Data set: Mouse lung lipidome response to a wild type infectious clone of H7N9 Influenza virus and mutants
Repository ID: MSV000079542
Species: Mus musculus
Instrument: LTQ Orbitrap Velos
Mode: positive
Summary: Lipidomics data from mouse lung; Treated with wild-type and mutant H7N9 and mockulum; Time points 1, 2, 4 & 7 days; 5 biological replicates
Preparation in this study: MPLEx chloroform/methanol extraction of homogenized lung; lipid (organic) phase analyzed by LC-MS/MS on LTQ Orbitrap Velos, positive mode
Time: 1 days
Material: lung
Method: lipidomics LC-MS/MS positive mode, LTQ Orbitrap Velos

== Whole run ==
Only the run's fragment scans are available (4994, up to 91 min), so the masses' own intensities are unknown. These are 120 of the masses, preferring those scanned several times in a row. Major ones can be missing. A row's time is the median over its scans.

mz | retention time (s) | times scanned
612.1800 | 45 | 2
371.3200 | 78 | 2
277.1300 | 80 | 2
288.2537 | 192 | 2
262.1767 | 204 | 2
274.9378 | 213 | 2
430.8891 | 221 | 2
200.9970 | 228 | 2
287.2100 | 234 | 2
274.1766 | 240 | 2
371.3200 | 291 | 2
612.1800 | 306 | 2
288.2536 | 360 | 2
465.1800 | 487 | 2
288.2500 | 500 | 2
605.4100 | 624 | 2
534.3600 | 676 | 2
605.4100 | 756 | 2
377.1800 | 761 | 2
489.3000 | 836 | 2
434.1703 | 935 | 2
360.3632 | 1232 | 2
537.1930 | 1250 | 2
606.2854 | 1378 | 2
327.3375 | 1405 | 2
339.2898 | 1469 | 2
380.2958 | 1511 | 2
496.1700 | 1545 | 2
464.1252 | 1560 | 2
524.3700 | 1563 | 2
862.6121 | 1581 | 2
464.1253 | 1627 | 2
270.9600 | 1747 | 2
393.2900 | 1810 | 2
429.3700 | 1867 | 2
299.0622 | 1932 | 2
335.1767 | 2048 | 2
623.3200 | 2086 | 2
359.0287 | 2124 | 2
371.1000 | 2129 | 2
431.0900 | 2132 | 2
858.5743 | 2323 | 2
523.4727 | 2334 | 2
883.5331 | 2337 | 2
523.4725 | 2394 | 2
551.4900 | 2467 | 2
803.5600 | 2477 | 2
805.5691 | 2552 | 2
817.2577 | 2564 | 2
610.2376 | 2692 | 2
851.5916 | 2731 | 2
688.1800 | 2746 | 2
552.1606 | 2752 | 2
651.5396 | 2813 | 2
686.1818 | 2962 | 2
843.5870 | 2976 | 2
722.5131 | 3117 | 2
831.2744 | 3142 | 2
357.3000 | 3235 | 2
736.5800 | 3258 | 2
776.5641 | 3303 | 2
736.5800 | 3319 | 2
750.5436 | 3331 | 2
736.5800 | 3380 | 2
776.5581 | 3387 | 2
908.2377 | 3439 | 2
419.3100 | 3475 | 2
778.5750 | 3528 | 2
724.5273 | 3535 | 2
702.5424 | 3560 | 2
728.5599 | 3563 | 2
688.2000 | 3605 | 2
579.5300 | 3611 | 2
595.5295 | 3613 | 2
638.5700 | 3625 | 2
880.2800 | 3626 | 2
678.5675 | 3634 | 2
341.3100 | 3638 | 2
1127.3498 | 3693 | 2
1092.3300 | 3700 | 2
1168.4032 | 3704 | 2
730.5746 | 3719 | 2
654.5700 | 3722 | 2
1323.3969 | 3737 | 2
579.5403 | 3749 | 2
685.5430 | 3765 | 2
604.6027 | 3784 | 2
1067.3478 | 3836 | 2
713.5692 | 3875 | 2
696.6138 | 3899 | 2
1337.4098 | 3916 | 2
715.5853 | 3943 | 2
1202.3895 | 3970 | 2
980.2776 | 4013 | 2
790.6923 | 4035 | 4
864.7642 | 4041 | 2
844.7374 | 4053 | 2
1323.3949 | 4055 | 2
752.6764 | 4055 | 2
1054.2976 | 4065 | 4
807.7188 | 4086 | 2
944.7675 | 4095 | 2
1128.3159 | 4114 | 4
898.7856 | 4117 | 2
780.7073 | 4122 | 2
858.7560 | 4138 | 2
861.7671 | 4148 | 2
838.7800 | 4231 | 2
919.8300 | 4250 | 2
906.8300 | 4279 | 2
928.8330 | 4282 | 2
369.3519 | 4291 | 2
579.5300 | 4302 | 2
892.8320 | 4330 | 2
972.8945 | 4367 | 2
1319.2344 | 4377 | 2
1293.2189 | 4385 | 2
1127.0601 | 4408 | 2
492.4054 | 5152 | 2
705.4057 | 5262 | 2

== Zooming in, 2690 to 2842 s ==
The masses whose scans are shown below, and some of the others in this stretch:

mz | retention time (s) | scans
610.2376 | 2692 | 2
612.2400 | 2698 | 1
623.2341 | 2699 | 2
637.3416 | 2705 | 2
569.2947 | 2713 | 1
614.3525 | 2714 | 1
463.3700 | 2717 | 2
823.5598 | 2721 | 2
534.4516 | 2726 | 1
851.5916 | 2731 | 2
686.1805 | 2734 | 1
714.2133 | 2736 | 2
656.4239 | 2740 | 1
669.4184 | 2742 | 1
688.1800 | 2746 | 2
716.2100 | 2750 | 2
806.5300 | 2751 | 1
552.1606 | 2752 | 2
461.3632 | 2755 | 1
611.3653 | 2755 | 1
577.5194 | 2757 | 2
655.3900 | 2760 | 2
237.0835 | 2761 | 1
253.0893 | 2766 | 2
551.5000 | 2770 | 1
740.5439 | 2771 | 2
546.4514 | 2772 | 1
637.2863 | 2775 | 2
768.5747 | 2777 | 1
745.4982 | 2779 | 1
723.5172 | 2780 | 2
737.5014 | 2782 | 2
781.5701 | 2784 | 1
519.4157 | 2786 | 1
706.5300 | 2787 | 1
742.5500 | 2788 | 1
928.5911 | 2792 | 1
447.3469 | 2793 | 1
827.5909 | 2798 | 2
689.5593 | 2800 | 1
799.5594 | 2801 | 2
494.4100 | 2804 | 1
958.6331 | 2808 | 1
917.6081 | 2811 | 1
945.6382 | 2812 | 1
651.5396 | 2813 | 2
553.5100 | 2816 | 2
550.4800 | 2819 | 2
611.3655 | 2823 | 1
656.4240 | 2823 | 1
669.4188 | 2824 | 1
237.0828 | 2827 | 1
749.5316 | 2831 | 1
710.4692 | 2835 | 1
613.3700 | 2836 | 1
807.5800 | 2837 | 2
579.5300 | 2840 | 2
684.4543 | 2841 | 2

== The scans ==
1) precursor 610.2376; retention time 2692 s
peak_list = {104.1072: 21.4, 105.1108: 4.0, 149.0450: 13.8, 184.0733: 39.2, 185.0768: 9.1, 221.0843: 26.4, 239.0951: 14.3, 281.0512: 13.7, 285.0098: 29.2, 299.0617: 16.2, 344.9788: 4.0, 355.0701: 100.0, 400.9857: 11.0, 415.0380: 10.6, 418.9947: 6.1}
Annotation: Small ions: 149.0450 C5H9O5+, 104.1072 C5H14NO+. Possible markers: 104.1072 (choline).

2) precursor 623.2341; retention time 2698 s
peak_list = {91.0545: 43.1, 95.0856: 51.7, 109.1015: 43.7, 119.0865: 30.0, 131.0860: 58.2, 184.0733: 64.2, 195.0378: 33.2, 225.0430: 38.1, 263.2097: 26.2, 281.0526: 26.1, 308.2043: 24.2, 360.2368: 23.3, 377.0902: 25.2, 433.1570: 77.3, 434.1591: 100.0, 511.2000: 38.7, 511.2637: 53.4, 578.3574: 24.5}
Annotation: Small ions: 131.0860 C10H11+, 109.1015 C8H13+, 95.0856 C7H11+, 91.0545 C7H7+. Possible markers: 91.0545 (benzyl or tropylium).

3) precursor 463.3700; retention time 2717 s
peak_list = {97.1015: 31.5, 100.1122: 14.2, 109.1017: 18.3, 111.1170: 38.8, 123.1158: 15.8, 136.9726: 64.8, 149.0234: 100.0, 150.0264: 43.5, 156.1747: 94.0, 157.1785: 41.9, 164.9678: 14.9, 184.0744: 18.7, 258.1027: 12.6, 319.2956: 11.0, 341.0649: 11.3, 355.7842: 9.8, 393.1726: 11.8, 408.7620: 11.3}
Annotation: Small ions: 156.1747 C10H22N+, 111.1170 C8H15+, 109.1017 C8H13+, 100.1122 C6H14N+, 97.1015 C7H13+.

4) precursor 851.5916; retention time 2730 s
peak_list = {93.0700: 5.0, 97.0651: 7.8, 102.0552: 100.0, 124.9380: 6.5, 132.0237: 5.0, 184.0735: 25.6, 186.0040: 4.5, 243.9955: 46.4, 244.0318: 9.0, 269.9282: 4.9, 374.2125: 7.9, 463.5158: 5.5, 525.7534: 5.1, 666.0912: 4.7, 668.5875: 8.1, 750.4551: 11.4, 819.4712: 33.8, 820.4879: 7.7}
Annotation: Small ions: 102.0552 C4H8NO2+, 97.0651 C6H9O+, 93.0700 C7H9+.

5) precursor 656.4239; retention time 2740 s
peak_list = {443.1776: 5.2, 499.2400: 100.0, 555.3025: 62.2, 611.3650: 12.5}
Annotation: Formula candidates: C31H62NO13+, score 0.26.

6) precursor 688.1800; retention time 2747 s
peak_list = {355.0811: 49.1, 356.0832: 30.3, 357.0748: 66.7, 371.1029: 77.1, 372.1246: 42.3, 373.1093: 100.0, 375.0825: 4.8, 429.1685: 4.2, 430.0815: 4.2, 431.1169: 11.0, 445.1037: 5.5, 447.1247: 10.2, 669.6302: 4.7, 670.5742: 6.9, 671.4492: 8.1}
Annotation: Likely siloxane background ion. This scan alone may not settle the call. (p = 0.93)

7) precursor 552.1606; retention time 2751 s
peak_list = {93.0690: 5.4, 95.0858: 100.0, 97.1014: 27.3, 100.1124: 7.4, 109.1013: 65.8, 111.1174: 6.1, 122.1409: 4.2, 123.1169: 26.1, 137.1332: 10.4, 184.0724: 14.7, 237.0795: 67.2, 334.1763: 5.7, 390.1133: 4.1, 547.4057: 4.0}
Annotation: Small ions: 137.1332 C10H17+, 123.1169 C9H15+, 111.1174 C8H15+, 109.1013 C8H13+, 100.1124 C6H14N+, 97.1014 C7H13+, 95.0858 C7H11+. Formula candidates: C27H26N3O10+, score 0.08.

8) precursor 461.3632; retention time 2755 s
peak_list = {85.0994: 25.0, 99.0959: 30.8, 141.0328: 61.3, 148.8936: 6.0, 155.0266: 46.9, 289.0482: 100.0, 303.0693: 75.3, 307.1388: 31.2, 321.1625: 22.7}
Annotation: Best ion formula, uncertain: C29H49O4+. This spectrum alone may not be enough to confirm it. Some main peaks are unassigned, so the spectrum may be mixed.

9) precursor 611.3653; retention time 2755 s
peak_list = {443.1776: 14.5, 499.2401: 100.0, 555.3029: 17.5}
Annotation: Best ion formula, uncertain: C40H52O3P+. (p = 0.66).
Possible structures for C40H51O3P [M+H]+ (probability): CC(C)(C)c1ccc(OP(Oc2ccc(-c3ccccc3)cc2)Oc2ccc(C(C)(C)C)cc2C(C)(C)C)c(C(C)(C)C)c1 (in silico) 0.10; other 0.90
Peaks: 443.1776: C28H28O3P+; 499.2401: C32H36O3P+; 555.3029: C36H44O3P+

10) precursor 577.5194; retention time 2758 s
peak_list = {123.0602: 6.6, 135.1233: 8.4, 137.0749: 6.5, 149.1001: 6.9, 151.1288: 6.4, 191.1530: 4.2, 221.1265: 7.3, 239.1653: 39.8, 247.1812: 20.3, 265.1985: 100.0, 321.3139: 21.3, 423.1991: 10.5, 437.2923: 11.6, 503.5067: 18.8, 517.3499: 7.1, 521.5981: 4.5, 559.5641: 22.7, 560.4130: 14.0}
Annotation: The ion is C37H69O4+. This scan alone may not settle the call.

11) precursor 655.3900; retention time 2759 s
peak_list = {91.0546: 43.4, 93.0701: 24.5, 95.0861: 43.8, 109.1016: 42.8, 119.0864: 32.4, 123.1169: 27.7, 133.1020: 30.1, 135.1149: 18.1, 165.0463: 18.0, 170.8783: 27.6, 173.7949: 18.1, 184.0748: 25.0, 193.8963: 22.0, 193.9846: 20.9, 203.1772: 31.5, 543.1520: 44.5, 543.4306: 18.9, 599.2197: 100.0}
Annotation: Small ions: 133.1020 C10H13+, 123.1169 C9H15+, 119.0864 C9H11+, 109.1016 C8H13+, 95.0861 C7H11+, 93.0701 C7H9+, 91.0546 C7H7+. Possible markers: 91.0546 (benzyl or tropylium).

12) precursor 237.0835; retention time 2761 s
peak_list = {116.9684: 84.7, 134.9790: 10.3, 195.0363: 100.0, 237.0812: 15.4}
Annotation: Likely inorganic or metal-containing ion. (p = 0.93)

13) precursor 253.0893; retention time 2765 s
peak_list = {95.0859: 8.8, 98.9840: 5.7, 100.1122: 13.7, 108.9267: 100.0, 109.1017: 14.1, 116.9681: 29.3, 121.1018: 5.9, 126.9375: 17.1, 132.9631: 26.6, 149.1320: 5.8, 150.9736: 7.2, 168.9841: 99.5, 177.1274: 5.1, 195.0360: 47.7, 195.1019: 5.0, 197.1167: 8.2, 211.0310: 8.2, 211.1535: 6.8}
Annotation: Small ions: 121.1018 C9H13+, 109.1017 C8H13+, 95.0859 C7H11+.

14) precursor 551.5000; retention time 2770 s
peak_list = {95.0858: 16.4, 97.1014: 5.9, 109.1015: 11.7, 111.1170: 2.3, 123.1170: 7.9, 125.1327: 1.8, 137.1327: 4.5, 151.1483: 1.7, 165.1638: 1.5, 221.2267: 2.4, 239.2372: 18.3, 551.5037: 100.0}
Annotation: The ion is C35H67O4+. (p = 1.00).
Peaks: 95.0858: C7H11+; 97.1014: C7H13+; 109.1015: C8H13+; 111.1170: C8H15+; 123.1170: C9H15+; 125.1327: C9H17+; 137.1327: C10H17+; 151.1483: C11H19+; 165.1638: C12H21+; 221.2267: C16H29+; 239.2372: C16H31O+; 551.5037: precursor

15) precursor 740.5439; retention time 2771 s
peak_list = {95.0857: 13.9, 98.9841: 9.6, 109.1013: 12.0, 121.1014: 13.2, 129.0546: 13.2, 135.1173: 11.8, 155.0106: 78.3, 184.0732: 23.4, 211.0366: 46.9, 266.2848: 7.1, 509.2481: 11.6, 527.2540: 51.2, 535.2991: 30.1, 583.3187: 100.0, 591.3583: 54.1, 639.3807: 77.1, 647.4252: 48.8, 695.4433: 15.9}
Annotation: Best ion formula, uncertain: C38H79NO10P+. This ion alone may not settle the call. Some main peaks are unassigned, so the spectrum may be mixed.

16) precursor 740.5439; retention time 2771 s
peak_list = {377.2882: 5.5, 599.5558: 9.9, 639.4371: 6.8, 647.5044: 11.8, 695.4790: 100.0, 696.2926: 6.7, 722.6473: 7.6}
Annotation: Best ion formula, uncertain: C38H79NO10P+. This ion alone may not settle the call.

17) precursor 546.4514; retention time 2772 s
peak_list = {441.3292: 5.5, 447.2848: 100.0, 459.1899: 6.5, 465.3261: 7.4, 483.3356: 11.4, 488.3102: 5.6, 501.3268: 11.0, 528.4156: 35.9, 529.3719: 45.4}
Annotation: Best ion formula, uncertain: C34H60NO4+. This scan alone may not settle the call. Some main peaks are unassigned, so the spectrum may be mixed.

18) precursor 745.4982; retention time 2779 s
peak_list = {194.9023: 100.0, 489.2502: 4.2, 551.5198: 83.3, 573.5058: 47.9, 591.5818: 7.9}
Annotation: Best ion formula, uncertain: C38H75NaO10P+. This scan alone may not settle the call.

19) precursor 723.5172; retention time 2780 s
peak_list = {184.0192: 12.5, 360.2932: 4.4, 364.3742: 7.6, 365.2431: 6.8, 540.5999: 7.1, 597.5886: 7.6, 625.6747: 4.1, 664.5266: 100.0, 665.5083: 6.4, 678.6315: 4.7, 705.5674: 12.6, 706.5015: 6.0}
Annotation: Best ion formula, uncertain: C38H76O10P+. This ion alone may not settle the call. Some main peaks are unassigned, so the spectrum may be mixed.

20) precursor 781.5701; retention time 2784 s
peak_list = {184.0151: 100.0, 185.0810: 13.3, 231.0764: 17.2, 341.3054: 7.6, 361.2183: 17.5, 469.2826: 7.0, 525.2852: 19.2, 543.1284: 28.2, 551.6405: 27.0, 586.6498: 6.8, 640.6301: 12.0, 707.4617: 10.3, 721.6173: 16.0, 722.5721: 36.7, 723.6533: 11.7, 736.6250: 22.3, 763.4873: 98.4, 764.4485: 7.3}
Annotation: Likely the lipid PS 34:0 (C40H78NO10P, [M+NH4]+).

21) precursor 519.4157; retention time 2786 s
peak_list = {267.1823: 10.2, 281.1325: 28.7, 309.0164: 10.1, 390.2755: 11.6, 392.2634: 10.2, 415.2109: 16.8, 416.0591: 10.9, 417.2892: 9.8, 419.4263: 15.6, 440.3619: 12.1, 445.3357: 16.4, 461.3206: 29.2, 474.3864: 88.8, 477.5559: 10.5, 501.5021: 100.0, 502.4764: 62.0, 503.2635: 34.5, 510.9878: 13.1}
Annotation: Best ion formula, uncertain: C31H55N2O4+. This ion alone may not settle the call. Some main peaks are unassigned, so the spectrum may be mixed.

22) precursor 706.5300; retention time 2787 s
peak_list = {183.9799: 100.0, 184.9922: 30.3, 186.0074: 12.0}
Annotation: Formula candidates: C38H78NO6P2+, score 0.36.

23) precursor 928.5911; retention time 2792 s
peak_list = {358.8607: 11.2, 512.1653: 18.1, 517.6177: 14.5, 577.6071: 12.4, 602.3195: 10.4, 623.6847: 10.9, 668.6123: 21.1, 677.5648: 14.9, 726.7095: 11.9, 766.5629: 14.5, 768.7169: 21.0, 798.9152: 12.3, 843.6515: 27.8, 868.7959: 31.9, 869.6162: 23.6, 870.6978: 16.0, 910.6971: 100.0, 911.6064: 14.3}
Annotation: Best ion formula, uncertain: C49H87NO13P+. Some main peaks are unassigned, so the spectrum may be mixed.

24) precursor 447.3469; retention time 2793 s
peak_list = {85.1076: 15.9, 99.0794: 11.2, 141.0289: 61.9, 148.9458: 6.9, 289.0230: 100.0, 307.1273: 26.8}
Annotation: Best ion formula, uncertain: C28H47O4+. This scan alone may not settle the call. Some main peaks are unassigned, so the spectrum may be mixed.

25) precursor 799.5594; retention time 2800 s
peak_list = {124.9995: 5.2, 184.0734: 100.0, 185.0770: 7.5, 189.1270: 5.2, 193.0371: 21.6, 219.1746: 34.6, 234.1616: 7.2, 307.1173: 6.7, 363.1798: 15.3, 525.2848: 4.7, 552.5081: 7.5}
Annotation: Best ion formula, uncertain: C43H80N2O9P+. This ion alone may not settle the call. (p = 0.60).
Peaks: 124.9995: C2H6O4P+; 184.0734: C5H15NO4P+; 189.1270: C13H17O+; 193.0371: C5H10N2O4P+; 219.1746: C15H23O+; 307.1173: C16H19O6+

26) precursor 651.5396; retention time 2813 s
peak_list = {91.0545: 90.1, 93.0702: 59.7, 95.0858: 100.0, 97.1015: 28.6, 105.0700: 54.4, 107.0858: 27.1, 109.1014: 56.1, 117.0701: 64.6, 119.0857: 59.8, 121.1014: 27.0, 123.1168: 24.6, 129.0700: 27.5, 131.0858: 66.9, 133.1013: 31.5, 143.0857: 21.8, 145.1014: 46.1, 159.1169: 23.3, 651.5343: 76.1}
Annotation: Small ions: 159.1169 C12H15+, 145.1014 C11H13+, 143.0857 C11H11+, 133.1013 C10H13+, 131.0858 C10H11+, 129.0700 C10H9+, 123.1168 C9H15+, 121.1014 C9H13+, 119.0857 C9H11+, 117.0701 C9H9+, 109.1014 C8H13+, 107.0858 C8H11+, 105.0700 C8H9+, 97.1015 C7H13+, 95.0858 C7H11+, 93.0702 C7H9+, 91.0545 C7H7+. Possible markers: 91.0545 (benzyl or tropylium). Formula candidates: C36H75O9+, score 0.31.

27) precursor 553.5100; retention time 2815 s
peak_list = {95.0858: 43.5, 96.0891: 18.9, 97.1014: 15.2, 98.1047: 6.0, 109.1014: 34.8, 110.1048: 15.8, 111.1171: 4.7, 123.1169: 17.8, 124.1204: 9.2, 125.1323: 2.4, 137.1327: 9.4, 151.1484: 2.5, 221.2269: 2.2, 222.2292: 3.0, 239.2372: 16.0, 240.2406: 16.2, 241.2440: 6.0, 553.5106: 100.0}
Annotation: Small ions: 151.1484 C11H19+, 137.1327 C10H17+, 125.1323 C9H17+, 123.1169 C9H15+, 111.1171 C8H15+, 109.1014 C8H13+, 97.1014 C7H13+, 95.0858 C7H11+.

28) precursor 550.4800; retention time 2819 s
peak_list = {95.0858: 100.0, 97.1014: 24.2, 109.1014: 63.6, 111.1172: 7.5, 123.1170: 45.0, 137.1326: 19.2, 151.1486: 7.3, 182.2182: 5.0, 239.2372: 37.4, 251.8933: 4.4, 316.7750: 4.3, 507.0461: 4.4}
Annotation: Small ions: 151.1486 C11H19+, 137.1326 C10H17+, 123.1170 C9H15+, 111.1172 C8H15+, 109.1014 C8H13+, 97.1014 C7H13+, 95.0858 C7H11+.

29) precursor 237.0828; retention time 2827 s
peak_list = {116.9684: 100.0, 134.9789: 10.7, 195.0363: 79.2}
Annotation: Likely inorganic or metal-containing ion. (p = 0.93)

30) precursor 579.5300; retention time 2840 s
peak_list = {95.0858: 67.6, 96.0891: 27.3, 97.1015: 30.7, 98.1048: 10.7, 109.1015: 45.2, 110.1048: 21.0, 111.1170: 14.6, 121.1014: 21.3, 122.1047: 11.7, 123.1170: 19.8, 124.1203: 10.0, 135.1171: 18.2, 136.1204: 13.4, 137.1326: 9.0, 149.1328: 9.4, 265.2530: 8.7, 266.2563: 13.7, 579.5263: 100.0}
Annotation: Small ions: 149.1328 C11H17+, 137.1326 C10H17+, 135.1171 C10H15+, 123.1170 C9H15+, 121.1014 C9H13+, 111.1170 C8H15+, 109.1015 C8H13+, 97.1015 C7H13+, 95.0858 C7H11+.

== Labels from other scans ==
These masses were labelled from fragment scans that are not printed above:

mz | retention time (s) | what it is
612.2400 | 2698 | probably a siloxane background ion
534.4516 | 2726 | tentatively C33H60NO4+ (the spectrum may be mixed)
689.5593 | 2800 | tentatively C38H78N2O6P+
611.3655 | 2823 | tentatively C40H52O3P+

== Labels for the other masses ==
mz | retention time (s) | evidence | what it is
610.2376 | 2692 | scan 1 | no label
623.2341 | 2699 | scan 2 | no label
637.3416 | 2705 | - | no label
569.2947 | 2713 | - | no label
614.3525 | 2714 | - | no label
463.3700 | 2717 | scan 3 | no label
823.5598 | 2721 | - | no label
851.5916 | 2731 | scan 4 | no label
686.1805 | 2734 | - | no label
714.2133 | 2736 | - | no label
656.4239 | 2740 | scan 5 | no label
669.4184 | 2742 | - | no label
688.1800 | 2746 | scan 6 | probably a siloxane background ion
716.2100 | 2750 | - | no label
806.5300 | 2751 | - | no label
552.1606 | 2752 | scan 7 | no label
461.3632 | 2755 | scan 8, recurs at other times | tentatively C29H49O4+ (the spectrum may be mixed) (perhaps background, or a peak's tail)
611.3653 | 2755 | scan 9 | tentatively C40H52O3P+
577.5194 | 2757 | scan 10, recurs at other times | probably C37H69O4+ (perhaps background, or a peak's tail)
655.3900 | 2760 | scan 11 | no label
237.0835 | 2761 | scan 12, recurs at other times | probably an inorganic or metal-containing ion (perhaps background, or a peak's tail)
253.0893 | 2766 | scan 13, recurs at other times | no label (perhaps background, or a peak's tail)
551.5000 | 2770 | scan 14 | C35H67O4+
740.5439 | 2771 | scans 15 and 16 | tentatively C38H79NO10P+ (the spectrum may be mixed)
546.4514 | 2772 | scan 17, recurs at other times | tentatively C34H60NO4+ (the spectrum may be mixed) (perhaps background, or a peak's tail)
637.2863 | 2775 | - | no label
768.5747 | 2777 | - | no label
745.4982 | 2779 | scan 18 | tentatively C38H75NaO10P+
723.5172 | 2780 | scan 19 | tentatively C38H76O10P+ (the spectrum may be mixed)
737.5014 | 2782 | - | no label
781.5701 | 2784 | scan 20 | likely PS 34:0, C40H78NO10P [M+NH4]+
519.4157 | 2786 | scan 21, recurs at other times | tentatively C31H55N2O4+ (the spectrum may be mixed) (perhaps background, or a peak's tail)
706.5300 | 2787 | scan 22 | no label
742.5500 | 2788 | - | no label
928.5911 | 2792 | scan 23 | tentatively C49H87NO13P+ (the spectrum may be mixed)
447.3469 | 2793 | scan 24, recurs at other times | tentatively C28H47O4+ (the spectrum may be mixed) (perhaps background, or a peak's tail)
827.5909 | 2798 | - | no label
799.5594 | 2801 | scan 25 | tentatively C43H80N2O9P+
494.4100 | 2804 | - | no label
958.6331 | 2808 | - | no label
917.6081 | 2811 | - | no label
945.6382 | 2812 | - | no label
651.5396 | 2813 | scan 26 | no label
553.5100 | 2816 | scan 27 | no label
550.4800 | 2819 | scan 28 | no label
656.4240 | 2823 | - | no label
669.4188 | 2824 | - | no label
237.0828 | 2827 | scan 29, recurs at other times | probably an inorganic or metal-containing ion (perhaps background, or a peak's tail)
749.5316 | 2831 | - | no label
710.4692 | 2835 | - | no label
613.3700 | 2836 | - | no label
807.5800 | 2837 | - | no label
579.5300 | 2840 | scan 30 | no label
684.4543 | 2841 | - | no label